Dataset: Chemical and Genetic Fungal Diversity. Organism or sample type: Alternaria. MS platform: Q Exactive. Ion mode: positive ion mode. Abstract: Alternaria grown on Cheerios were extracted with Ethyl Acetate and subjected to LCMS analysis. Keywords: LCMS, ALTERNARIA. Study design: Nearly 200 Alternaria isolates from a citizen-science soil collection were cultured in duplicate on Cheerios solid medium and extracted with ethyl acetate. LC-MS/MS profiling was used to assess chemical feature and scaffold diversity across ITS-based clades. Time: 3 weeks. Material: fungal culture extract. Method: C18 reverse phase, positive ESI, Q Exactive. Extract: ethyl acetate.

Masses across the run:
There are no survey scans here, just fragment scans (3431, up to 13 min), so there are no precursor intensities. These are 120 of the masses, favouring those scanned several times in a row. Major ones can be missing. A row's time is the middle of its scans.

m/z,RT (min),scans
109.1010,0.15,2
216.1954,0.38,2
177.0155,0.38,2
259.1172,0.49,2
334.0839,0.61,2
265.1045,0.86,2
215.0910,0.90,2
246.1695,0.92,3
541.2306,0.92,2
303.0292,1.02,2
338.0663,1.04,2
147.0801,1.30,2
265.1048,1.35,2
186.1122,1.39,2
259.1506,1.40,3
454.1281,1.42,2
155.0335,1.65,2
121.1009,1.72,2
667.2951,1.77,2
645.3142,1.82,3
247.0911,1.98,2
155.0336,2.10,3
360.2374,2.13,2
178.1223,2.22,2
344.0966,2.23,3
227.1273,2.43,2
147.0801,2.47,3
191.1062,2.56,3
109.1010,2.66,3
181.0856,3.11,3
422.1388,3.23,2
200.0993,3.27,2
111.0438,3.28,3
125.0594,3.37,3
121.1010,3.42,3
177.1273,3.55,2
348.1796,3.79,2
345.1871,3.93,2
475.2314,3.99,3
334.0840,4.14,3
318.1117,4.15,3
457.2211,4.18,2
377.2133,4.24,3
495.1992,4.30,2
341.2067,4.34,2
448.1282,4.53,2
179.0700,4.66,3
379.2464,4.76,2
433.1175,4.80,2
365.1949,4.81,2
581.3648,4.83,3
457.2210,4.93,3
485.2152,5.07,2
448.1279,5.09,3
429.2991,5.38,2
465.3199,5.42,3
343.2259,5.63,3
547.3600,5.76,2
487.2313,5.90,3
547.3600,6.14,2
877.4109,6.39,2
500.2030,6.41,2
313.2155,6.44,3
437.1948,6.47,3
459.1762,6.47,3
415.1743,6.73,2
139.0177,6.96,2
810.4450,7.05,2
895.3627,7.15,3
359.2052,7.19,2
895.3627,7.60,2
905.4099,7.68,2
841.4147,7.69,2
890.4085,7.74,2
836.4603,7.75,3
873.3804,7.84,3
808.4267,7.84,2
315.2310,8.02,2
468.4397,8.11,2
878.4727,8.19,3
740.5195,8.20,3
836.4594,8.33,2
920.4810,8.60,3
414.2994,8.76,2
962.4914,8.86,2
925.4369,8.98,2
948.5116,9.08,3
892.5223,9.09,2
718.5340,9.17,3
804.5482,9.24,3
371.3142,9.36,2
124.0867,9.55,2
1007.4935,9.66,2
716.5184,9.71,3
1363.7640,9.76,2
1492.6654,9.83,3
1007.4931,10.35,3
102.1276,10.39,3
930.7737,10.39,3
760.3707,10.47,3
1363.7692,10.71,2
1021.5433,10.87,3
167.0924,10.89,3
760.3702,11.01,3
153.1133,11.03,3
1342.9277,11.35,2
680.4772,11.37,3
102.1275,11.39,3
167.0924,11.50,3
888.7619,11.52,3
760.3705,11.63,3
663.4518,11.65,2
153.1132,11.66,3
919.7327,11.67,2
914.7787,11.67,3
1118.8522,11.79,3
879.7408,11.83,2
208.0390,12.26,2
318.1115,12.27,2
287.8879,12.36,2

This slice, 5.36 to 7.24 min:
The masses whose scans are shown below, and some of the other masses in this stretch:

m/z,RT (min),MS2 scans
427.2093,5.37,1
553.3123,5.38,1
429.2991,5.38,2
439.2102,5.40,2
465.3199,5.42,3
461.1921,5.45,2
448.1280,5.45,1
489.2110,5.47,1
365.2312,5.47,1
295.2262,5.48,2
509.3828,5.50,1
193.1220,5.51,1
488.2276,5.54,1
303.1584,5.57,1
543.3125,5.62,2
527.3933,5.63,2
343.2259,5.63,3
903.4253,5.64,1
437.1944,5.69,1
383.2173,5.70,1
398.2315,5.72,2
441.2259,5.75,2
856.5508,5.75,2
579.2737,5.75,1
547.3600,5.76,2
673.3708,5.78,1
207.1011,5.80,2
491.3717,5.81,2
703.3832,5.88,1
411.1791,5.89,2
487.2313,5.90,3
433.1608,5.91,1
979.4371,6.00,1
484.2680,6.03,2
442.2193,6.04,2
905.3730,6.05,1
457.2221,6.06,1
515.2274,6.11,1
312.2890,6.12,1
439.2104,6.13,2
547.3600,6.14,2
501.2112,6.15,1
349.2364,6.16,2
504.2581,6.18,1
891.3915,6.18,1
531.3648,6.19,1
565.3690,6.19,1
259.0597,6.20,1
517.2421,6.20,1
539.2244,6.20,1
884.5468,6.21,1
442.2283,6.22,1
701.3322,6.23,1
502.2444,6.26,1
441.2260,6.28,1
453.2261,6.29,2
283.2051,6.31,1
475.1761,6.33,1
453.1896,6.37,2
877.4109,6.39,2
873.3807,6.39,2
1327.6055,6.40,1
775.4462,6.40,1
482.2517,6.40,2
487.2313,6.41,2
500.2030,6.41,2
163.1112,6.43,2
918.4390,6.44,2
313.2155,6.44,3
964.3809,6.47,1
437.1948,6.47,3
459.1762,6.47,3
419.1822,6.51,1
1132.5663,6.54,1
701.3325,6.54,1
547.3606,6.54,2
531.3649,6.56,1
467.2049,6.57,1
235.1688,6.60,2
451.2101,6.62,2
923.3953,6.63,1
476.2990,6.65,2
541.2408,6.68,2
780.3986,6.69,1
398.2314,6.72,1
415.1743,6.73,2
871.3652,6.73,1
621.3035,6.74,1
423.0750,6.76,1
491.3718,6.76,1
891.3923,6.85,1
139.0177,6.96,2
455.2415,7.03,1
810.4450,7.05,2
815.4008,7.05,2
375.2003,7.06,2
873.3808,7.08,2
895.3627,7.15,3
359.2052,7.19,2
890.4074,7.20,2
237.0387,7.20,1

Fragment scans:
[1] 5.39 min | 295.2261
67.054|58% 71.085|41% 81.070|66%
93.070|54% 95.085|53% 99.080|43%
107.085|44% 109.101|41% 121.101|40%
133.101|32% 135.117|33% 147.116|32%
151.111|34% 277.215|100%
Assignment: A weak lead: FA 18:3;O, C18H30O3, [M+H]+. Estimated probability 0.55.
Peaks:
- 277.215 C18H29O2+ loss of H2O
- 151.111 C10H15O+ loss of C8H16O2
- 147.116 C11H15+ loss of C7H16O3
- 135.117 C10H15+ loss of C8H16O3
- 133.101 C10H13+ loss of C8H18O3
- 109.101 C8H13+ loss of C10H18O3
- 107.085 C8H11+ loss of C10H20O3
- 99.080 C6H11O+ loss of C12H20O2
- 95.085 C7H11+
- 93.070 C7H9+
- 81.070 C6H9+
- 71.085 C5H11+
- 67.054 C5H7+

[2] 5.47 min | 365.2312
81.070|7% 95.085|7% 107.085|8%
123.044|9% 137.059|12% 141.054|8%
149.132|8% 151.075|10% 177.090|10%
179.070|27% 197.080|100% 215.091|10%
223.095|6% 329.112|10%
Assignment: Ion formula C21H33O5+; adduct and structure open. Estimated probability 1.00.
Peaks:
- 223.095 C12H15O4+ loss of C9H18O
- 215.091 C10H15O5+ loss of C11H18
- 197.080 C10H13O4+ loss of C11H20O
- 179.070 C10H11O3+ loss of C11H22O2
- 177.090 C11H13O2+ loss of C10H20O3
- 151.075 C9H11O2+
- 149.132 C11H17+
- 141.054 C7H9O3+
- 137.059 C8H9O2+
- 123.044 C7H7O2+
- 107.085 C8H11+
- 95.085 C7H11+
- 81.070 C6H9+

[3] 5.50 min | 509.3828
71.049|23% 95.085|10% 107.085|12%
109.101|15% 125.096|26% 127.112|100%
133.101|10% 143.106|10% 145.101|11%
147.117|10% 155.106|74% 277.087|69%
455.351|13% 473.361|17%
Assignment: Likely formula C30H52O6 ([M+H]+, ion C30H53O6+). Estimated probability 0.84. Class: Prenol lipids.
Peaks:
- 473.361 C30H49O4+ loss of 2 H2O
- 455.351 C30H47O3+ loss of 3 H2O
- 155.106 C9H15O2+
- 147.117 C11H15+
- 145.101 C11H13+
- 143.106 C8H15O2+
- 133.101 C10H13+
- 127.112 C8H15O+
- 125.096 C8H13O+
- 109.101 C8H13+
- 107.085 C8H11+
- 95.085 C7H11+
- 71.049 C4H7O+

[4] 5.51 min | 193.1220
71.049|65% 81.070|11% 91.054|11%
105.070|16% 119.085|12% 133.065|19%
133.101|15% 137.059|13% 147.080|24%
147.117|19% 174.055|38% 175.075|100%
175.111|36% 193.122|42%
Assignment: Ion formula C12H17O2+; adduct and structure open. Estimated probability 1.00.
Peaks:
- 193.122 C12H17O2+ (precursor)
- 175.111 C12H15O+ loss of H2O
- 147.117 C11H15+ loss of CH2O2
- 147.080 C10H11O+ loss of C2H6O
- 137.059 C8H9O2+ loss of C4H8
- 133.101 C10H13+ loss of C2H4O2
- 133.065 C9H9O+ loss of C3H8O
- 119.085 C9H11+ loss of C3H6O2
- 105.070 C8H9+ loss of C4H8O2
- 91.054 C7H7+ loss of C5H10O2
- 81.070 C6H9+ loss of C6H8O2
- 71.049 C4H7O+ loss of C8H10O

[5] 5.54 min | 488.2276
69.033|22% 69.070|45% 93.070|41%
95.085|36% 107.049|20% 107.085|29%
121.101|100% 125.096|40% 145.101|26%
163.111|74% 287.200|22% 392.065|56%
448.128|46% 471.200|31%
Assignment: Precursor loses NH3 to 471.200. Low-mass fragments fit 163.111 C11H15O+, 145.101 C11H13+, 125.096 C8H13O+, 107.085 C8H11+, 107.049 C7H7O+, 95.085 C7H11+, 93.070 C7H9+, 69.070 C5H9+, 69.033 C4H5O+. No confident formula. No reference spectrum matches.

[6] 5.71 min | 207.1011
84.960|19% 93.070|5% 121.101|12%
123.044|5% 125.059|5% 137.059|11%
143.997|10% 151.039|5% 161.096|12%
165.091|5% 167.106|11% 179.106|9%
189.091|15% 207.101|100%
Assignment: Precursor loses H2O to 189.091, CO to 179.106, CH2O2 to 161.096, C4H8 to 151.039. Low-mass fragments fit 137.059 C8H9O2+, 125.059 C7H9O2+, 123.044 C7H7O2+, 93.070 C7H9+. No confident formula. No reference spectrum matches.

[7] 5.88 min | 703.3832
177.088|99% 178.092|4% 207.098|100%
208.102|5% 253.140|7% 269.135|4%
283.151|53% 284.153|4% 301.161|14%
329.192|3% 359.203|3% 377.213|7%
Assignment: No confident formula. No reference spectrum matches.

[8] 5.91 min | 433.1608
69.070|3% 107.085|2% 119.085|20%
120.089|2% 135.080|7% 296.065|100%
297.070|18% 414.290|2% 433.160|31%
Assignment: Best ion formula, uncertain: C24H26NaO6+. This ion alone may not settle the call. Estimated probability 0.66.
Peaks:
- 433.160 C24H26NaO6+ (precursor)
- 296.065 C15H13NaO5+•
- 135.080 C9H11O+
- 119.085 C9H11+

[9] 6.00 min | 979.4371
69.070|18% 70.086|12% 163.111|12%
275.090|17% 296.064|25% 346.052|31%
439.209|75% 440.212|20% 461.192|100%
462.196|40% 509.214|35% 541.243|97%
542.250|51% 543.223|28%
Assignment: Low-mass fragments fit 163.111 C11H15O+, 69.070 C5H9+. No confident formula. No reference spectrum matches.

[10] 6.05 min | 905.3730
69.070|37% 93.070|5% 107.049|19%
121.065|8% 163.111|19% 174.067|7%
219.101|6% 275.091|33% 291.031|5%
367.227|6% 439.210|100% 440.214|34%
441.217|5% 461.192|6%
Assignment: Best ion formula, uncertain: C52H57O14+. This ion alone may not settle the call. Estimated probability 0.63.
Peaks:
- 439.210 C26H31O6+
- 367.227 C24H31O3+
- 275.091 C15H15O5+
- 219.101 C13H15O3+
- 163.111 C11H15O+
- 121.065 C8H9O+
- 107.049 C7H7O+
- 93.070 C7H9+
- 69.070 C5H9+

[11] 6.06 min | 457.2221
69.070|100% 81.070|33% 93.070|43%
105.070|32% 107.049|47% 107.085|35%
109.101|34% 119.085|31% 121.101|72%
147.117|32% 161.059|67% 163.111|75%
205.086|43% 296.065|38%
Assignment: Best ion formula, uncertain: C26H33O7+. This ion alone may not settle the call. Estimated probability 0.58.
Peaks:
- 205.086 C12H13O3+
- 163.111 C11H15O+
- 161.059 C10H9O2+
- 147.117 C11H15+
- 119.085 C9H11+
- 109.101 C8H13+
- 107.085 C8H11+
- 107.049 C7H7O+
- 105.070 C8H9+
- 93.070 C7H9+
- 81.070 C6H9+
- 69.070 C5H9+

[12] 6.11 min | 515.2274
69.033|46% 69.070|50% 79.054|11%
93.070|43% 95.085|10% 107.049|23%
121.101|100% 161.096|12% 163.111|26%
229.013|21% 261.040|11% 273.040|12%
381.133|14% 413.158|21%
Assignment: Best ion formula, uncertain: C28H35O9+. Estimated probability 0.82.
Peaks:
- 413.158 C23H25O7+ loss of C5H10O2
- 381.133 C22H21O6+ loss of C6H14O3
- 273.040 C14H9O6+
- 261.040 C13H9O6+
- 163.111 C11H15O+
- 161.096 C11H13O+
- 107.049 C7H7O+
- 95.085 C7H11+
- 93.070 C7H9+
- 79.054 C6H7+
- 69.070 C5H9+
- 69.033 C4H5O+

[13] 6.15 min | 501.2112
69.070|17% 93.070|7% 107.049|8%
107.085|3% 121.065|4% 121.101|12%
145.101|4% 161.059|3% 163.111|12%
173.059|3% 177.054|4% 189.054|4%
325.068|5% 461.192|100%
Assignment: Low-mass fragments fit 163.111 C11H15O+, 107.049 C7H7O+, 93.070 C7H9+, 69.070 C5H9+. No confident formula. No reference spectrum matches.

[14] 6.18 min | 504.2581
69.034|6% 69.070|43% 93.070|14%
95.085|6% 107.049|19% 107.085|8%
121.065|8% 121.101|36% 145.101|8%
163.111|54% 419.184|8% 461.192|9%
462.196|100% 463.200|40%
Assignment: Low-mass fragments fit 163.111 C11H15O+, 145.101 C11H13+, 121.065 C8H9O+, 107.085 C8H11+, 107.049 C7H7O+, 95.085 C7H11+, 93.070 C7H9+, 69.070 C5H9+, 69.034 C4H5O+. No confident formula. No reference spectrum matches.

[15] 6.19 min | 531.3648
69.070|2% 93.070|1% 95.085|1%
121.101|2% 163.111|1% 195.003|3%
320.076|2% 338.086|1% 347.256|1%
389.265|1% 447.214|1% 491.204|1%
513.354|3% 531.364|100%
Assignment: Likely formula C30H52O6 ([M+Na]+, ion C30H52NaO6+). Estimated probability 0.94.
Peaks:
- 531.364 C30H52NaO6+ (precursor)
- 513.354 C30H50NaO5+ loss of H2O
- 389.265 C22H38NaO4+ loss of C8H14O2
- 163.111 C11H15O+
- 95.085 C7H11+
- 93.070 C7H9+
- 69.070 C5H9+

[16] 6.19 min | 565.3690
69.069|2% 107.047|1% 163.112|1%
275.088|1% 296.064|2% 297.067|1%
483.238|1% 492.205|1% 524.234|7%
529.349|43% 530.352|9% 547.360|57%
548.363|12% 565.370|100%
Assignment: Likely formula C30H54O8 ([M+Na]+, ion C30H54NaO8+). Estimated probability 0.84.
Peaks:
- 565.370 C30H54NaO8+ (precursor)
- 547.360 C30H52NaO7+ loss of H2O

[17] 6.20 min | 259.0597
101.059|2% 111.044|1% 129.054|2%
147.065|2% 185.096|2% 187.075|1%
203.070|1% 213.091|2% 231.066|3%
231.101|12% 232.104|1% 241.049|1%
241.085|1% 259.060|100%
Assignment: Likely formula C14H10O5 ([M+H]+, ion C14H11O5+).

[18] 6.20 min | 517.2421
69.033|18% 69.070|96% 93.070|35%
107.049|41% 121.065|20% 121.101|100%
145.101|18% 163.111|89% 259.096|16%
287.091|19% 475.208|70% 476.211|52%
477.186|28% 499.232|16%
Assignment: Likely formula C28H36O9 ([M+H]+, ion C28H37O9+). Estimated probability 0.81.
Peaks:
- 499.232 C28H35O8+ loss of H2O
- 287.091 C16H15O5+
- 259.096 C15H15O4+
- 163.111 C11H15O+
- 145.101 C11H13+
- 121.065 C8H9O+
- 107.049 C7H7O+
- 93.070 C7H9+
- 69.070 C5H9+
- 69.033 C4H5O+

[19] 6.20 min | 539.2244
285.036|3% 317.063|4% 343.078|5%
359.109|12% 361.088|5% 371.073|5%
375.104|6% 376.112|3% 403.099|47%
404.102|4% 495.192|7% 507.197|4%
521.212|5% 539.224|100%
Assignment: Elutes with scan 18, and the two masses fit one molecule, C28H36O9, as [M+H]+ there and [M+Na]+ here. So this ion is probably C28H36NaO9+.
Peaks:
- 539.224 C28H36NaO9+ (precursor)
- 521.212 C28H34NaO8+ loss of H2O
- 507.197 C27H32NaO8+ loss of CH4O
- 403.099 C18H20NaO9+ loss of C10H16
- 375.104 C17H20NaO8+ loss of C11H16O
- 371.073 C17H16NaO8+ loss of C11H20O
- 361.088 C16H18NaO8+ loss of C12H18O
- 359.109 C17H20NaO7+ loss of C11H16O2
- 343.078 C16H16NaO7+ loss of C12H20O2
- 317.063 C14H14NaO7+
- 285.036 C13H10NaO6+

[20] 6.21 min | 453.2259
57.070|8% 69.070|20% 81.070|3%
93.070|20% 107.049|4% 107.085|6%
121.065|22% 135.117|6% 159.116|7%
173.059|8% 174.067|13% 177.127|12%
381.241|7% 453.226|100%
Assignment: Likely formula C27H32O6 ([M+H]+, ion C27H33O6+). Estimated probability 0.78.
Possible structures for C27H32O6 [M+H]+ (probability):
- CCCCCC=CC=CC=CC(=O)C1C(=O)OC2(C)C(=O)C=C3C=C(CC(C)O)OC=C3C12 (17%)
- CCC(C)C=C(C)C=CC=CC(=O)C1C(=O)OC2(C)C(=O)C=C3C=C(CC(C)O)OC=C3C12 (in silico) (5%)
- something else (78%)
Peaks:
- 453.226 C27H33O6+ (precursor)
- 381.241 C25H33O3+ loss of C2O3
- 177.127 C12H17O+
- 174.067 C11H10O2+•
- 173.059 C11H9O2+
- 159.116 C12H15+
- 135.117 C10H15+
- 121.065 C8H9O+
- 107.085 C8H11+
- 107.049 C7H7O+
- 93.070 C7H9+
- 81.070 C6H9+
- 69.070 C5H9+
- 57.070 C4H9+

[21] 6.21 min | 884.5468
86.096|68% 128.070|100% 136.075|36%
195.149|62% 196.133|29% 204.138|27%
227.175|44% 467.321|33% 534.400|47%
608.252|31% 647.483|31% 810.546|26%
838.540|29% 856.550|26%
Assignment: Precursor loses CO to 856.550, CH2O2 to 838.540, C2H2O3 to 810.546. Low-mass fragments fit 136.075 C8H10NO+, 128.070 C6H10NO2+, 86.096 C5H12N+. No confident formula. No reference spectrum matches.

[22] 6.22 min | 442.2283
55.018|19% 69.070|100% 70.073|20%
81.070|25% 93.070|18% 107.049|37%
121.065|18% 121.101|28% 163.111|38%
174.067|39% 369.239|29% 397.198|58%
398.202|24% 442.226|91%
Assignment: Low-mass fragments fit 163.111 C11H15O+, 121.065 C8H9O+, 107.049 C7H7O+, 93.070 C7H9+, 81.070 C6H9+, 69.070 C5H9+, 55.018 C3H3O+. No confident formula. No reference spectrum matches.

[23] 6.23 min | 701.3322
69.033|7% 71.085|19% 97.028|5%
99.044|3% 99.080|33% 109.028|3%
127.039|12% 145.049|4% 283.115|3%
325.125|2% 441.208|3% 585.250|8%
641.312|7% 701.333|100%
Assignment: Likely formula C32H54O15 ([M+Na]+, ion C32H54NaO15+). This ion alone may not settle the call. Estimated probability 0.74.
Peaks:
- 701.333 C32H54NaO15+ (precursor)
- 641.312 C30H50NaO13+ loss of C2H4O2
- 585.250 C26H42NaO13+ loss of C6H12O2
- 441.208 C20H34NaO9+
- 325.125 C14H22NaO7+
- 283.115 C12H20NaO6+
- 145.049 C6H9O4+
- 127.039 C6H7O3+
- 109.028 C6H5O2+
- 99.080 C6H11O+
- 99.044 C5H7O2+
- 97.028 C5H5O2+
- 71.085 C5H11+
- 69.033 C4H5O+

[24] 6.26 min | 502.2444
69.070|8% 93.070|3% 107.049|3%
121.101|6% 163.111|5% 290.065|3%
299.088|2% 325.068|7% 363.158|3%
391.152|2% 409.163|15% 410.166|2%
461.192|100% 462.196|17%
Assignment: Low-mass fragments fit 163.111 C11H15O+, 69.070 C5H9+. No confident formula. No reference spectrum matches.

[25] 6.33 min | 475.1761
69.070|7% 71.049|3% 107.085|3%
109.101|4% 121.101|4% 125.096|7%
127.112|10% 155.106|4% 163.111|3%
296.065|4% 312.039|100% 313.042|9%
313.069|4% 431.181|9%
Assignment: Low-mass fragments fit 127.112 C8H15O+, 125.096 C8H13O+, 69.070 C5H9+. No confident formula. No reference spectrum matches.

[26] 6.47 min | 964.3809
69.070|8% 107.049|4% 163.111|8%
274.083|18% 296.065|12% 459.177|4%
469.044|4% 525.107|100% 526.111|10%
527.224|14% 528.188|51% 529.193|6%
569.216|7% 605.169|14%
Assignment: Low-mass fragments fit 163.111 C11H15O+, 69.070 C5H9+. No confident formula. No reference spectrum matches.

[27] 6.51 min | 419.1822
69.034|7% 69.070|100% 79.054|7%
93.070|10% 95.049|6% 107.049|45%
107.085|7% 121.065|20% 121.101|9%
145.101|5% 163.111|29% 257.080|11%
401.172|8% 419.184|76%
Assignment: Best ion formula, uncertain: C24H28NaO5+. This ion alone may not settle the call. Estimated probability 0.56.
Peaks:
- 419.184 C24H28NaO5+ (precursor)
- 401.172 C24H26NaO4+ loss of H2O
- 257.080 C15H13O4+ loss of C9H15NaO
- 163.111 C11H15O+
- 145.101 C11H13+
- 121.065 C8H9O+
- 107.085 C8H11+
- 107.049 C7H7O+
- 95.049 C6H7O+
- 93.070 C7H9+
- 79.054 C6H7+
- 69.070 C5H9+
- 69.034 C4H5O+

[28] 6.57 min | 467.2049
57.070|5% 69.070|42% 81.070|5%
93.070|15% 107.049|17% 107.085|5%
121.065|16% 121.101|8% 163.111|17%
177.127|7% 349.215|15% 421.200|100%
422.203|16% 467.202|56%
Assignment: Precursor loses CH2O2 to 421.200. Formula candidates: C27H31O7+, score 0.64; C19H35N2O9S+, score 0.35. If C27H31O7+: peaks explained: 421.200 C26H29O5+, 349.215 C24H29O2+, 177.127 C12H17O+, 163.111 C11H15O+, 121.065 C8H9O+, 107.085 C8H11+, 107.049 C7H7O+, 93.070 C7H9+, 81.070 C6H9+, 69.070 C5H9+, 57.070 C4H9+. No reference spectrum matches.

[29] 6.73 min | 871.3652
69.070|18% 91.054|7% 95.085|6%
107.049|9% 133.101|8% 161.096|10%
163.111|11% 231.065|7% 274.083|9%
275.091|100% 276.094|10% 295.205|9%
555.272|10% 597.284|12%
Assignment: Low-mass fragments fit 163.111 C11H15O+, 133.101 C10H13+, 107.049 C7H7O+, 95.085 C7H11+, 91.054 C7H7+, 69.070 C5H9+. No confident formula. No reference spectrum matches.

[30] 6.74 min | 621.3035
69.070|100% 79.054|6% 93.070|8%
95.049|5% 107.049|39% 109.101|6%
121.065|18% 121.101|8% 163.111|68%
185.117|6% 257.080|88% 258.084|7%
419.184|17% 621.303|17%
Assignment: Formula candidates: C36H45O9+, score 0.55. The first would be C36H44O9 as [M+H]+. If C36H45O9+: assigned ions: 419.184 C26H27O5+, 257.080 C15H13O4+, 185.117 C10H17O3+, 163.111 C11H15O+, 121.065 C8H9O+, 109.101 C8H13+, 107.049 C7H7O+, 95.049 C6H7O+, 93.070 C7H9+, 79.054 C6H7+, 69.070 C5H9+. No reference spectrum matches.

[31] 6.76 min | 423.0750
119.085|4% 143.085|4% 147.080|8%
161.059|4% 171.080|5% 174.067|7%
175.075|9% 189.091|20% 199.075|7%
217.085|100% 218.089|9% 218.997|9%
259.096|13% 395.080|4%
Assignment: Likely formula C21H20Cl2O5 ([M+H]+, ion C21H21Cl2O5+). Estimated probability 0.85.
Peaks:
- 395.080 C20H21Cl2O4+ loss of CO
- 259.096 C15H15O4+ loss of C6H6Cl2O
- 218.997 C9H9Cl2O2+
- 217.085 C13H13O3+
- 199.075 C13H11O2+
- 189.091 C12H13O2+
- 175.075 C11H11O2+
- 171.080 C12H11O+
- 161.059 C10H9O2+
- 147.080 C10H11O+
- 143.085 C11H11+

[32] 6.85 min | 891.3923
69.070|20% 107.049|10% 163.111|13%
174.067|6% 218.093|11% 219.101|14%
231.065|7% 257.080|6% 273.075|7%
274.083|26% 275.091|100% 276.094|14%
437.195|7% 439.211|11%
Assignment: Low-mass fragments fit 163.111 C11H15O+, 107.049 C7H7O+, 69.070 C5H9+. No confident formula. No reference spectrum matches.

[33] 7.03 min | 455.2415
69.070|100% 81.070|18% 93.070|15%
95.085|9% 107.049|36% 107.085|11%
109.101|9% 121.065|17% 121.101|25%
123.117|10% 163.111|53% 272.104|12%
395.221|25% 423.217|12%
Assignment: Best ion formula, uncertain: C27H35O6+. Estimated probability 0.82.
Peaks:
- 423.217 C26H31O5+ loss of CH4O
- 395.221 C25H31O4+ loss of C2H4O2
- 272.104 C16H16O4+•
- 163.111 C11H15O+
- 123.117 C9H15+
- 121.065 C8H9O+
- 109.101 C8H13+
- 107.085 C8H11+
- 107.049 C7H7O+
- 95.085 C7H11+
- 93.070 C7H9+
- 81.070 C6H9+
- 69.070 C5H9+

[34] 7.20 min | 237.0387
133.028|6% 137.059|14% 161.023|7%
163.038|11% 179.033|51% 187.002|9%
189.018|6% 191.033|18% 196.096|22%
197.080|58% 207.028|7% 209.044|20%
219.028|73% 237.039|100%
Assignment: Likely formula C11H8O6 ([M+H]+, ion C11H9O6+). Estimated probability 0.77.
Peaks:
- 237.039 C11H9O6+ (precursor)
- 219.028 C11H7O5+ loss of H2O
- 209.044 C10H9O5+ loss of CO
- 207.028 C10H7O5+ loss of CH2O
- 191.033 C10H7O4+ loss of CH2O2
- 179.033 C9H7O4+ loss of C2H2O2
- 163.038 C9H7O3+ loss of C2H2O3
- 161.023 C9H5O3+ loss of C2H4O3
- 137.059 C8H9O2+ loss of C3O4
- 133.028 C8H5O2+ loss of C3H4O4

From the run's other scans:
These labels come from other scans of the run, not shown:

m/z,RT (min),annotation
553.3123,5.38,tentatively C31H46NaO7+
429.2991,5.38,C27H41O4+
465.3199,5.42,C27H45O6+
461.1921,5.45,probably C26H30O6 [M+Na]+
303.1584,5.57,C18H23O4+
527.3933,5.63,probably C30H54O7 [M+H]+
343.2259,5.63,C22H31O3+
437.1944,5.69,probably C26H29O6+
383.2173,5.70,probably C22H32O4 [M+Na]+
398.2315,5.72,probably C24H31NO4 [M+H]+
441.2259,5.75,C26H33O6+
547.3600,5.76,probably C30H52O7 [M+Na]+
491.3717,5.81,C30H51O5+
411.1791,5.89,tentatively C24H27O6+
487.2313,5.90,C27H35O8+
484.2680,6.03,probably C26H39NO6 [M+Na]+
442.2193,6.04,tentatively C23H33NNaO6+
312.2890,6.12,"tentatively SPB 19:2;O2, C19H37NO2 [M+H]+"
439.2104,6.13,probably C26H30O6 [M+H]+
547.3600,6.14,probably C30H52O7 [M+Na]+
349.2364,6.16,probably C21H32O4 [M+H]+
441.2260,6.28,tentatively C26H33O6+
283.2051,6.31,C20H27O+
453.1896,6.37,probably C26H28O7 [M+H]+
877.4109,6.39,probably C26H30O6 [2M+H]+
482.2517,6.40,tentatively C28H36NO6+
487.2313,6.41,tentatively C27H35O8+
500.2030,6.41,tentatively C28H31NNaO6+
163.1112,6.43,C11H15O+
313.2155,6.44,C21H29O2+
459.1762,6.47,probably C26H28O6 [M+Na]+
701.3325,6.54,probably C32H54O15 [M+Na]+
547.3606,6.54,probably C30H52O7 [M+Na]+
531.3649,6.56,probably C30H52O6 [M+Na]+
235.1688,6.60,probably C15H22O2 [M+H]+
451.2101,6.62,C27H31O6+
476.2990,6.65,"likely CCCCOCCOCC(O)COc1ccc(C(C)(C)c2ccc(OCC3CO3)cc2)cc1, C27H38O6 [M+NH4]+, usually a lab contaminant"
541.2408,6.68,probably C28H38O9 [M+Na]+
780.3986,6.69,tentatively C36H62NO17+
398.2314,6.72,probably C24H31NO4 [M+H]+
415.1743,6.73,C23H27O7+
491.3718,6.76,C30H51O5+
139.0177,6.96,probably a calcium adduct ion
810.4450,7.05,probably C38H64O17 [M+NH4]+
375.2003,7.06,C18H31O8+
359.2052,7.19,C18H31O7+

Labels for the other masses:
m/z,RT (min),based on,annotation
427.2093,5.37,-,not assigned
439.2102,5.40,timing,probably [M+H]+ of the molecule that gives 461.1921 (C26H30O6)
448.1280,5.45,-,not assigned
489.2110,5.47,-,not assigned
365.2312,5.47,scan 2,C21H33O5+
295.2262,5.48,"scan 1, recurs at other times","tentatively FA 18:3;O, C18H30O3 [M+H]+ (perhaps background, or a peak's tail)"
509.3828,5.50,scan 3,probably C30H52O6 [M+H]+
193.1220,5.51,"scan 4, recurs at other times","C12H17O2+ (perhaps background, or a peak's tail)"
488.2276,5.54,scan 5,not assigned
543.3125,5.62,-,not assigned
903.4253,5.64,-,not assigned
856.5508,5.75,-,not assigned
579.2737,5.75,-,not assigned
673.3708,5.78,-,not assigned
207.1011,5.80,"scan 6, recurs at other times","not assigned (perhaps background, or a peak's tail)"
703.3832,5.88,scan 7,not assigned
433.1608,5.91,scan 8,tentatively C24H26NaO6+
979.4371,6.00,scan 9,not assigned
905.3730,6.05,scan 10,tentatively C52H57O14+
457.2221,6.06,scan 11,tentatively C26H33O7+
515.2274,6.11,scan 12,tentatively C28H35O9+
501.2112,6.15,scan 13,not assigned
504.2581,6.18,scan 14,not assigned
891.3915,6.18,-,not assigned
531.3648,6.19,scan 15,probably C30H52O6 [M+Na]+
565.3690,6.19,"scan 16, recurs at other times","probably C30H54O8 [M+Na]+ (perhaps background, or a peak's tail)"
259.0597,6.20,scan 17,probably C14H10O5 [M+H]+
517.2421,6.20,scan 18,probably C28H36O9 [M+H]+
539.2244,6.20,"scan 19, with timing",probably [M+Na]+ of the molecule that gives 517.2421 (C28H36O9)
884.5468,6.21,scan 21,not assigned
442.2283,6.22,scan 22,not assigned
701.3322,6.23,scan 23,probably C32H54O15 [M+Na]+
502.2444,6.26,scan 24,not assigned
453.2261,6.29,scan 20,probably C27H32O6 [M+H]+
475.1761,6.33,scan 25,not assigned
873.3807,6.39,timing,probably [2M+H]+ of the molecule that gives 459.1762 (C26H28O6)
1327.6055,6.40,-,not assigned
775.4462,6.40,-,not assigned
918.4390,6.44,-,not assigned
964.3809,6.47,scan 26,not assigned
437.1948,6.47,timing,probably [M+H]+ of the molecule that gives 459.1762 (C26H28O6)
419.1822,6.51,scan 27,tentatively C24H28NaO5+
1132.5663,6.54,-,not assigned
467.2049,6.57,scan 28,not assigned
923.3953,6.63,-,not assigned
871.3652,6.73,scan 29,not assigned
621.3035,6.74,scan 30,not assigned
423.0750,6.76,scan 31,probably C21H20Cl2O5 [M+H]+
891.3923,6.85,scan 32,not assigned
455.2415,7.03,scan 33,tentatively C27H35O6+
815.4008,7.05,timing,probably [M+Na]+ of the molecule that gives 810.4450 (C38H64O17)
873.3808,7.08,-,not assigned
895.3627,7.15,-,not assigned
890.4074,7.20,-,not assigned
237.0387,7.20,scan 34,probably C11H8O6 [M+H]+

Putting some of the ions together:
- At 5.45 min, 2 masses probably come from one molecule, C26H30O6: 461.1921 [M+Na]+ and 439.2102 [M+H]+.
- At 6.20 min, 2 masses probably come from one molecule, C28H36O9: 517.2421 [M+H]+ and 539.2244 [M+Na]+.
- At 6.47 min, 3 masses probably come from one molecule, C26H28O6: 459.1762 [M+Na]+, 437.1948 [M+H]+ and 873.3807 [2M+H]+.
- At 7.05 min, 2 masses probably come from one molecule, C38H64O17: 810.4450 [M+NH4]+ and 815.4008 [M+Na]+.